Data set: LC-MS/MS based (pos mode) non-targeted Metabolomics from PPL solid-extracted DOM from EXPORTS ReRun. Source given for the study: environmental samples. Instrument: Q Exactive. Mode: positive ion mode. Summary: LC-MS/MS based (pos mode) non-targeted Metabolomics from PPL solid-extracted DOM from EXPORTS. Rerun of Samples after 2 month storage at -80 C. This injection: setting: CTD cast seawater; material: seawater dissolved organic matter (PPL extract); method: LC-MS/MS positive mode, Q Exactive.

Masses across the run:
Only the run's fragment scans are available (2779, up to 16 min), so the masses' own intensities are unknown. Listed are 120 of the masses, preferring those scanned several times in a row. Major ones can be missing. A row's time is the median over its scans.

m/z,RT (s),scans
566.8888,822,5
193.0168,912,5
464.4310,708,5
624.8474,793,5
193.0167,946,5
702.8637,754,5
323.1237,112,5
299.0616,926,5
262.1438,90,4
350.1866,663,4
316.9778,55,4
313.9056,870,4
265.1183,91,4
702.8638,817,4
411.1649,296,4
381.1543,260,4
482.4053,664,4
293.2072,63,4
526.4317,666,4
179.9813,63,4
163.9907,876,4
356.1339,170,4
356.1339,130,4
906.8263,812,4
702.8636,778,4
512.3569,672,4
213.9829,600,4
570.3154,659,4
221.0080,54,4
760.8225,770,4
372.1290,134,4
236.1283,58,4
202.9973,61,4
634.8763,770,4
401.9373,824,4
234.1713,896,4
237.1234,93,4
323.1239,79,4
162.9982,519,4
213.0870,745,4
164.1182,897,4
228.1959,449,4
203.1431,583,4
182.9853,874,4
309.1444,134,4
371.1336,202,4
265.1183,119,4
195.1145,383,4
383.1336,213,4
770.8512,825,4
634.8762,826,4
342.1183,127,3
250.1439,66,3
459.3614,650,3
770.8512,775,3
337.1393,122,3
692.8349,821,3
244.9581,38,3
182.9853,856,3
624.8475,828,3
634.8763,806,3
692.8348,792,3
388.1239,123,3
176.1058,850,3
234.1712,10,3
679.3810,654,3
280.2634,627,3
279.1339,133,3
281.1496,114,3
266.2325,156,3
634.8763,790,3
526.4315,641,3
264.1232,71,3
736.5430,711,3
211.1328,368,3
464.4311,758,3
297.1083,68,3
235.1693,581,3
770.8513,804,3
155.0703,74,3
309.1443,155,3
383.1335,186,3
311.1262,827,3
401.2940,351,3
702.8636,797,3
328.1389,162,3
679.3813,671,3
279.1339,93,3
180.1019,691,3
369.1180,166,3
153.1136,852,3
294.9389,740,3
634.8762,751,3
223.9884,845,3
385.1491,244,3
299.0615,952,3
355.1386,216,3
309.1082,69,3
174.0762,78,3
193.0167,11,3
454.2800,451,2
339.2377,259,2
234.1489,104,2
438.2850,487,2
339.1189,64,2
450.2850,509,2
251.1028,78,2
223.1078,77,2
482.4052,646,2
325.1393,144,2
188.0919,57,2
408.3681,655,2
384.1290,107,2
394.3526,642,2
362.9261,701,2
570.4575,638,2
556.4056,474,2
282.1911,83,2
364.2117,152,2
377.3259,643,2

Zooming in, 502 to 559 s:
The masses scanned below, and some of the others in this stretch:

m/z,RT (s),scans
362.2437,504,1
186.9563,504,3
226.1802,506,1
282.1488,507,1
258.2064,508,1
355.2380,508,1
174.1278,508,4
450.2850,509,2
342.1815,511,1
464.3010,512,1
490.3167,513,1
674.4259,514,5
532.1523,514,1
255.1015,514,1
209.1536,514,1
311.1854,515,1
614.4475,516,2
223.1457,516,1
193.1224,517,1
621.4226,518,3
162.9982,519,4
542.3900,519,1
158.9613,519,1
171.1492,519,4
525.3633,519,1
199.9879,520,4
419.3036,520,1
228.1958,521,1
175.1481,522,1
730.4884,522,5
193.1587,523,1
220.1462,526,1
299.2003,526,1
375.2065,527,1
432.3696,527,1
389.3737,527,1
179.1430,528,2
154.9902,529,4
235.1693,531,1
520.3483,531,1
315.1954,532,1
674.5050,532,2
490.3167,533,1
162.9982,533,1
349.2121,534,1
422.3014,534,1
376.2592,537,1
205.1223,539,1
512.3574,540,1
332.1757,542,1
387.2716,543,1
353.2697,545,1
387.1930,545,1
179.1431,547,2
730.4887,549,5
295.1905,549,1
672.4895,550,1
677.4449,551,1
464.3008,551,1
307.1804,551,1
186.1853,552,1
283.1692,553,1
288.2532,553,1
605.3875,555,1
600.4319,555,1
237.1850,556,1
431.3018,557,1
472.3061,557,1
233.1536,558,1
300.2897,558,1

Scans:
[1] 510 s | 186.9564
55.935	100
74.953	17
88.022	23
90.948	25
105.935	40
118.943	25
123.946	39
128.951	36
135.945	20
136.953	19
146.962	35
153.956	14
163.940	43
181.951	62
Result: Likely inorganic or metal-containing ion. (p = 0.80)

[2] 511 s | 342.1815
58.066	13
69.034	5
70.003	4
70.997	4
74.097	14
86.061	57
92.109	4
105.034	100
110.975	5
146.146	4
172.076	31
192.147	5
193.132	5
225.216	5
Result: C19H24N3O3+ fits the precursor's mass; [M+H]+ of C19H23N3O3. Structure not assigned.
Annotated peaks: 58.066: C3H8N+; 69.034: C4H5O+; 74.097: C4H12N+; 86.061: C4H8NO+; 105.034: C7H5O+; 172.076: C11H10NO+ loss of C8H14N2O2

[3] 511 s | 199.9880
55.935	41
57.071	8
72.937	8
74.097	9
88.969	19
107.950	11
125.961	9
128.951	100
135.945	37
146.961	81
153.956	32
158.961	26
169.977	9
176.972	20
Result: Likely inorganic or metal-containing ion. (p = 0.80)

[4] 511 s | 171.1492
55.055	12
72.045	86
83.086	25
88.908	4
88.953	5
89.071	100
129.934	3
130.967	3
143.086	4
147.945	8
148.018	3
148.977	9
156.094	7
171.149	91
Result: C9H19N2O+; most likely C9H18N2O as [M+H]+. No structure assigned. This scan alone may not settle the call. (p = 0.89).
Annotated peaks: 55.055: C4H7+ loss of C5H12N2O; 72.045: C3H6NO+ loss of C6H13N; 83.086: C6H11+ loss of C3H8N2O; 89.071: C3H9N2O+ loss of C6H10; 171.149: C9H19N2O+ precursor
Candidates for C9H18N2O [M+H]+, with the chance of each: 3-Cyclohexyl-1,1-dimethylurea, CN(C)C(=O)NC1CCCCC1 39%; not listed 61%

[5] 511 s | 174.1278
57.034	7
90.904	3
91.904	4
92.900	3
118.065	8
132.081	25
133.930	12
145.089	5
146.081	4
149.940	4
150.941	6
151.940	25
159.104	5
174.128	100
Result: Likely 2,2,4-Trimethyl-1,2-dihydroquinoline, CC1=CC(C)(C)Nc2ccccc21 (C12H15N, [M+H]+).

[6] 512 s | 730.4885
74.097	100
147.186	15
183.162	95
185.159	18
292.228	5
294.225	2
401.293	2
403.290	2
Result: Tentative formulas, best first: C42H68NO9+ 0.51. If right, neutral C42H67NO9, [M+H]+. Assuming C42H68NO9+: peaks explained: 292.228 C18H30NO2+, 74.097 C4H12N+. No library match.

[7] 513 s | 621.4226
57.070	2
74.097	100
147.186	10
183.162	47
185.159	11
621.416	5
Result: Small ions: 74.097 C4H12N+. Tentative formulas, best first: C33H57N4O7+ 0.10. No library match.

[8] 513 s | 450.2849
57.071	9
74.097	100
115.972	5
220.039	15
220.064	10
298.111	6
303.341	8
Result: Tentative composition C25H40NO6+. This scan alone may not settle the call. (p = 0.70).
Annotated peaks: 57.071: C4H9+; 74.097: C4H12N+

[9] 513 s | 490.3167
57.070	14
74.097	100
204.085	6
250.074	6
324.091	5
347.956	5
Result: Tentative composition C28H44NO6+. This scan alone may not settle the call. (p = 0.74).
Annotated peaks: 57.070: C4H9+; 74.097: C4H12N+

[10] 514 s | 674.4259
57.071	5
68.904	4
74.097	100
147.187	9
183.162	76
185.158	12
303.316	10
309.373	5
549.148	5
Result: Small ions: 74.097 C4H12N+. Tentative formulas, best first: C38H60NO9+ 0.39. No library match.

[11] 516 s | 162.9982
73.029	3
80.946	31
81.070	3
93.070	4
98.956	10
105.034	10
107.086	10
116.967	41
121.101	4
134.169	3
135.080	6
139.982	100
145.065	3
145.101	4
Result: Likely inorganic or metal-containing ion. This scan alone may not settle the call. (p = 0.78)

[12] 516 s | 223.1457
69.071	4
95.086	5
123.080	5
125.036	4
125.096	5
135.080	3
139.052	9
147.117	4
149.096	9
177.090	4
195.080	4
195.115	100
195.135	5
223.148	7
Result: C10H24O3P+; most likely C10H23O3P as [M+H]+. No structure assigned. (p = 0.96). Class: Organic phosphonic acids and derivatives.
Annotated peaks: 69.071: C5H9+; 95.086: C7H11+; 125.036: C3H10O3P+ loss of C7H14; 139.052: C4H12O3P+ loss of C6H12; 195.115: C8H20O3P+ loss of C2H4; 223.148: C10H24O3P+ precursor
Candidates for C10H23O3P [M+H]+, with the chance of each: ethoxy(octyl)phosphinic acid, CCCCCCCCP(=O)(O)OCC 34%; not listed 66%

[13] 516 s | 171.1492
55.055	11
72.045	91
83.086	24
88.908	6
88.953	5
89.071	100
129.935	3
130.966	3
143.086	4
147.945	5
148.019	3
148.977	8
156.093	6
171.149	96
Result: C9H19N2O+; most likely C9H18N2O as [M+H]+. No structure assigned. (p = 0.89).
Annotated peaks: 55.055: C4H7+ loss of C5H12N2O; 72.045: C3H6NO+ loss of C6H13N; 83.086: C6H11+ loss of C3H8N2O; 89.071: C3H9N2O+ loss of C6H10; 171.149: C9H19N2O+ precursor
Candidates for C9H18N2O [M+H]+, with the chance of each: 3-Cyclohexyl-1,1-dimethylurea, CN(C)C(=O)NC1CCCCC1 14%; not listed 86%

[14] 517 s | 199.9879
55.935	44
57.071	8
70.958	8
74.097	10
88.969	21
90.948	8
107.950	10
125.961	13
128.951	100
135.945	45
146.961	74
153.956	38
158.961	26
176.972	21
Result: Likely inorganic or metal-containing ion. (p = 0.80)

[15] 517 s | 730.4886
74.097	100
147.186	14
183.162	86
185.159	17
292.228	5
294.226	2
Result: Tentative formulas, best first: C42H68NO9+ 0.53. If right, neutral C42H67NO9, [M+H]+. Assuming C42H68NO9+: assigned ions: 292.228 C18H30NO2+, 74.097 C4H12N+. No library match.

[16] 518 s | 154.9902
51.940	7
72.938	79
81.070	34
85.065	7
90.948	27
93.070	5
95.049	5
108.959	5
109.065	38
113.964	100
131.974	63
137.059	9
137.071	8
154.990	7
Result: Probably not a sample metabolite as such: iron adduct ion, FeC4H7N2O+. (p = 0.93)

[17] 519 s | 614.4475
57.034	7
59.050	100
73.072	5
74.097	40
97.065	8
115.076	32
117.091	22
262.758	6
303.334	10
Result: Tentative composition C30H64NO11+. (p = 0.68). Class: Organooxygen compounds.
Annotated peaks: 57.034: C3H5O+; 59.050: C3H7O+; 97.065: C6H9O+; 115.076: C6H11O2+; 117.091: C6H13O2+

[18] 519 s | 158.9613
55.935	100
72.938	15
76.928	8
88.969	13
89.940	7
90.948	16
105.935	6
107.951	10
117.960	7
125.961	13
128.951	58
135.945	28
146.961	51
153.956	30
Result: Likely salt cluster ion. (p = 0.80)

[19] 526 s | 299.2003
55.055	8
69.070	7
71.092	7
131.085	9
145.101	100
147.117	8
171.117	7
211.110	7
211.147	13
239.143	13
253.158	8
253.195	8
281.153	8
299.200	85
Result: Composition C20H27O2+; not identified further. (p = 0.98).
Annotated peaks: 55.055: C4H7+; 69.070: C5H9+; 131.085: C10H11+ loss of C10H16O2; 145.101: C11H13+ loss of C9H14O2; 147.117: C11H15+ loss of C9H12O2; 171.117: C13H15+ loss of C7H12O2; 239.143: C17H19O+ loss of C3H8O; 253.195: C19H25+ loss of CH2O2; 299.200: C20H27O2+ precursor

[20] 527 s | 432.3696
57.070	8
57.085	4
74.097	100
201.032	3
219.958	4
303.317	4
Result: Small ions: 74.097 C4H12N+, 57.070 C4H9+. Tentative formulas, best first: C24H50NO5+ 0.11. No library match.

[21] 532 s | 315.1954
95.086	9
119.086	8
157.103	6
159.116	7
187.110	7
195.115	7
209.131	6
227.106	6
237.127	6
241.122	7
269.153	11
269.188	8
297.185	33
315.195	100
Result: Composition C20H27O3+; not identified further. (p = 1.00).
Annotated peaks: 95.086: C7H11+; 119.086: C9H11+ loss of C11H16O3; 159.116: C12H15+ loss of C8H12O3; 227.106: C15H15O2+ loss of C5H12O; 237.127: C17H17O+; 241.122: C16H17O2+ loss of C4H10O; 297.185: C20H25O2+ loss of H2O; 315.195: C20H27O3+ precursor

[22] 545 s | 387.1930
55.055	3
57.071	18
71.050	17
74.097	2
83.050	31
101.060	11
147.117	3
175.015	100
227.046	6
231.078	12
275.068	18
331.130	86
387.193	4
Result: Tentative composition C21H27N2O5+. (p = 0.75).
Annotated peaks: 57.071: C4H9+; 71.050: C4H7O+; 83.050: C5H7O+; 101.060: C5H9O2+; 227.046: C12H7N2O3+ loss of C9H20O2; 275.068: C13H11N2O5+ loss of C8H16; 331.130: C17H19N2O5+ loss of C4H8; 387.193: C21H27N2O5+ precursor

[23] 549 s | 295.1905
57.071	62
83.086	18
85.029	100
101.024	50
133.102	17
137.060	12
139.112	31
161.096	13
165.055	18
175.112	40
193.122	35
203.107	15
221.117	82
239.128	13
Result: C17H27O4+; most likely C17H26O4 as [M+H]+. No structure assigned. (p = 0.88).
Annotated peaks: 57.071: C4H9+; 83.086: C6H11+; 85.029: C4H5O2+; 101.024: C4H5O3+ loss of C13H22O; 133.102: C10H13+ loss of C7H14O4; 137.060: C8H9O2+ loss of C9H18O2; 139.112: C9H15O+ loss of C8H12O3; 161.096: C11H13O+ loss of C6H14O3; 165.055: C9H9O3+ loss of C8H18O; 175.112: C12H15O+ loss of C5H12O3; 193.122: C12H17O2+ loss of C5H10O2; 221.117: C13H17O3+ loss of C4H10O; 239.128: C13H19O4+ loss of C4H8

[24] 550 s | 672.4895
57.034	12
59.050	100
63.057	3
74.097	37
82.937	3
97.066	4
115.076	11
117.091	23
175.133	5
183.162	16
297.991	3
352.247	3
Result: Tentative composition C33H70NO12+. (p = 0.81). Class: Organooxygen compounds.
Annotated peaks: 57.034: C3H5O+; 59.050: C3H7O+; 97.066: C6H9O+; 115.076: C6H11O2+; 117.091: C6H13O2+; 175.133: C9H19O3+

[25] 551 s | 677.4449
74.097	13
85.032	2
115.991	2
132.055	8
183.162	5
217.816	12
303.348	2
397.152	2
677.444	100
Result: Tentative composition C33H66NaO12+. Another ion of the same compound would help confirm this.

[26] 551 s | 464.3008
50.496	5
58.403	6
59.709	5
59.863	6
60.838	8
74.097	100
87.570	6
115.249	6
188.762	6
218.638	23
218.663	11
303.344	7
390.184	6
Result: Composition C26H42NO6+; not identified further. (p = 0.95)

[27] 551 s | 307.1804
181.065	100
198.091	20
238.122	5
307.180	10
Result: Composition C20H23N2O+; not identified further. (p = 0.98).
Annotated peaks: 181.065: C13H9O+ loss of C7H14N2; 198.091: C13H12NO+ loss of C7H11N; 238.122: C16H16NO+ loss of C4H7N; 307.180: C20H23N2O+ precursor

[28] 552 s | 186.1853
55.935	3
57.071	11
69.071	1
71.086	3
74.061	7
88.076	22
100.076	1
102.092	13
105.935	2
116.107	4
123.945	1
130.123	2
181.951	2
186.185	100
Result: Likely undecanamide, CCCCCCCCCCC(N)=O or a close isomer (C11H23NO, [M+H]+). (p = 0.73).
Annotated peaks: 57.071: C4H9+ loss of C7H15NO; 69.071: C5H9+ loss of C6H15NO; 71.086: C5H11+ loss of C6H13NO; 74.061: C3H8NO+ loss of C8H16; 88.076: C4H10NO+ loss of C7H14; 100.076: C5H10NO+ loss of C6H14; 102.092: C5H12NO+ loss of C6H12; 116.107: C6H14NO+ loss of C5H10; 130.123: C7H16NO+ loss of C4H8; 186.185: C11H24NO+ precursor

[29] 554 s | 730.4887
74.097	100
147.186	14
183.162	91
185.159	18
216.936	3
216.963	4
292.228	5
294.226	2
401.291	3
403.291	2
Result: Tentative formulas, best first: C42H68NO9+ 0.55. If right, neutral C42H67NO9, [M+H]+. Assuming C42H68NO9+: assigned product ions: 292.228 C18H30NO2+, 74.097 C4H12N+. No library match.

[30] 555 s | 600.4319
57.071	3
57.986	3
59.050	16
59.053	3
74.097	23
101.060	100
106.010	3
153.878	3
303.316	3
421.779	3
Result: Tentative formulas, best first: C29H62NO11+ 0.64. Assuming C29H62NO11+: assigned ions: 101.060 C5H9O2+, 59.050 C3H7O+. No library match.

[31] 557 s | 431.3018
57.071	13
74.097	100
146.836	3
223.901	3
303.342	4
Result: Small ions: 74.097 C4H12N+. Tentative formulas, best first: C24H39N4O3+ 0.19. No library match.

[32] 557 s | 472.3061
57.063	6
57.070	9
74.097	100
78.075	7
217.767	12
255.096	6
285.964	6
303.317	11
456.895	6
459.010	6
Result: Tentative composition C28H42NO5+. (p = 0.52).
Annotated peaks: 57.070: C4H9+; 74.097: C4H12N+

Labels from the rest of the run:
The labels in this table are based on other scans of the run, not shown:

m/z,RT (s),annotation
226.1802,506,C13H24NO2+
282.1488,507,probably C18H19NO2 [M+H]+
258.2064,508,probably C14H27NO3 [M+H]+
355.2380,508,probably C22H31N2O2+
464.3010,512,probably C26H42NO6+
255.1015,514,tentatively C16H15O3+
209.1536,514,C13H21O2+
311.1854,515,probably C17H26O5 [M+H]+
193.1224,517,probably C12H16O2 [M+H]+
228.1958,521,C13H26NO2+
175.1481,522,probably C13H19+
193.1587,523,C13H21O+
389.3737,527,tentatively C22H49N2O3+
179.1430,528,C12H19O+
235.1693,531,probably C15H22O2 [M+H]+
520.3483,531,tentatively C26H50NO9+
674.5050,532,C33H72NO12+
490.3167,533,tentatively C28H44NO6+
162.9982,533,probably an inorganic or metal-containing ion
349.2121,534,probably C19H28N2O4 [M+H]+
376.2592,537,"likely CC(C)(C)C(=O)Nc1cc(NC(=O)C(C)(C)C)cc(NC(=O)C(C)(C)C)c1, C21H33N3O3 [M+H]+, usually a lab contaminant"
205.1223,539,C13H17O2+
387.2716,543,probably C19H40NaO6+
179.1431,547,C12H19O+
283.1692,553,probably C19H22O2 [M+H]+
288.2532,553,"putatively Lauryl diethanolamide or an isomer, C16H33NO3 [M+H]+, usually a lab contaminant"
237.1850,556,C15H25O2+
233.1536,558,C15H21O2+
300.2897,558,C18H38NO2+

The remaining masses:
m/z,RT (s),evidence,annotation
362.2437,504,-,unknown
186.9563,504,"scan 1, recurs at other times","probably an inorganic or metal-containing ion (perhaps background, or a peak's tail)"
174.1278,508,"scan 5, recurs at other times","likely 2,2,4-Trimethyl-1,2-dihydroquinoline, C12H15N [M+H]+, usually a lab contaminant (perhaps background, or a peak's tail)"
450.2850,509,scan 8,tentatively C25H40NO6+
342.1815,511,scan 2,probably C19H23N3O3 [M+H]+
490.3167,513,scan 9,tentatively C28H44NO6+
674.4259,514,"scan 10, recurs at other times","unknown (perhaps background, or a peak's tail)"
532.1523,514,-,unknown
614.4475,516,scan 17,tentatively C30H64NO11+
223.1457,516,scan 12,probably C10H23O3P [M+H]+
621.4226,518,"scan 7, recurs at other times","unknown (perhaps background, or a peak's tail)"
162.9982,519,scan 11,probably an inorganic or metal-containing ion
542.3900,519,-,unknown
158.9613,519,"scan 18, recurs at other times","probably a salt cluster ion (perhaps background, or a peak's tail)"
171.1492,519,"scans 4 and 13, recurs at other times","probably C9H18N2O [M+H]+ (perhaps background, or a peak's tail)"
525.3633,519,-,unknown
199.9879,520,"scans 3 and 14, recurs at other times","probably an inorganic or metal-containing ion (perhaps background, or a peak's tail)"
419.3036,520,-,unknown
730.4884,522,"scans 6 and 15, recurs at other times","unknown (perhaps background, or a peak's tail)"
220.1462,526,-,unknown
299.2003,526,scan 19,C20H27O2+
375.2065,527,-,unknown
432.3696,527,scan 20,unknown
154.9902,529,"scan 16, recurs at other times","probably an iron adduct ion (perhaps background, or a peak's tail)"
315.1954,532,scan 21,C20H27O3+
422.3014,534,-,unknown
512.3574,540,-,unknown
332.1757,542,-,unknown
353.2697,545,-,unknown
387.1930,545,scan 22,tentatively C21H27N2O5+
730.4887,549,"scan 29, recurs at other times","unknown (perhaps background, or a peak's tail)"
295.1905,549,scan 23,probably C17H26O4 [M+H]+
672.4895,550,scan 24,tentatively C33H70NO12+
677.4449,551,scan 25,tentatively C33H66NaO12+
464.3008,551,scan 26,C26H42NO6+
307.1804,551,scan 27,C20H23N2O+
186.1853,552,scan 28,"likely undecanamide or an isomer, C11H23NO [M+H]+"
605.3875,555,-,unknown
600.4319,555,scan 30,unknown
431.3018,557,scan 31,unknown
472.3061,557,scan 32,tentatively C28H42NO5+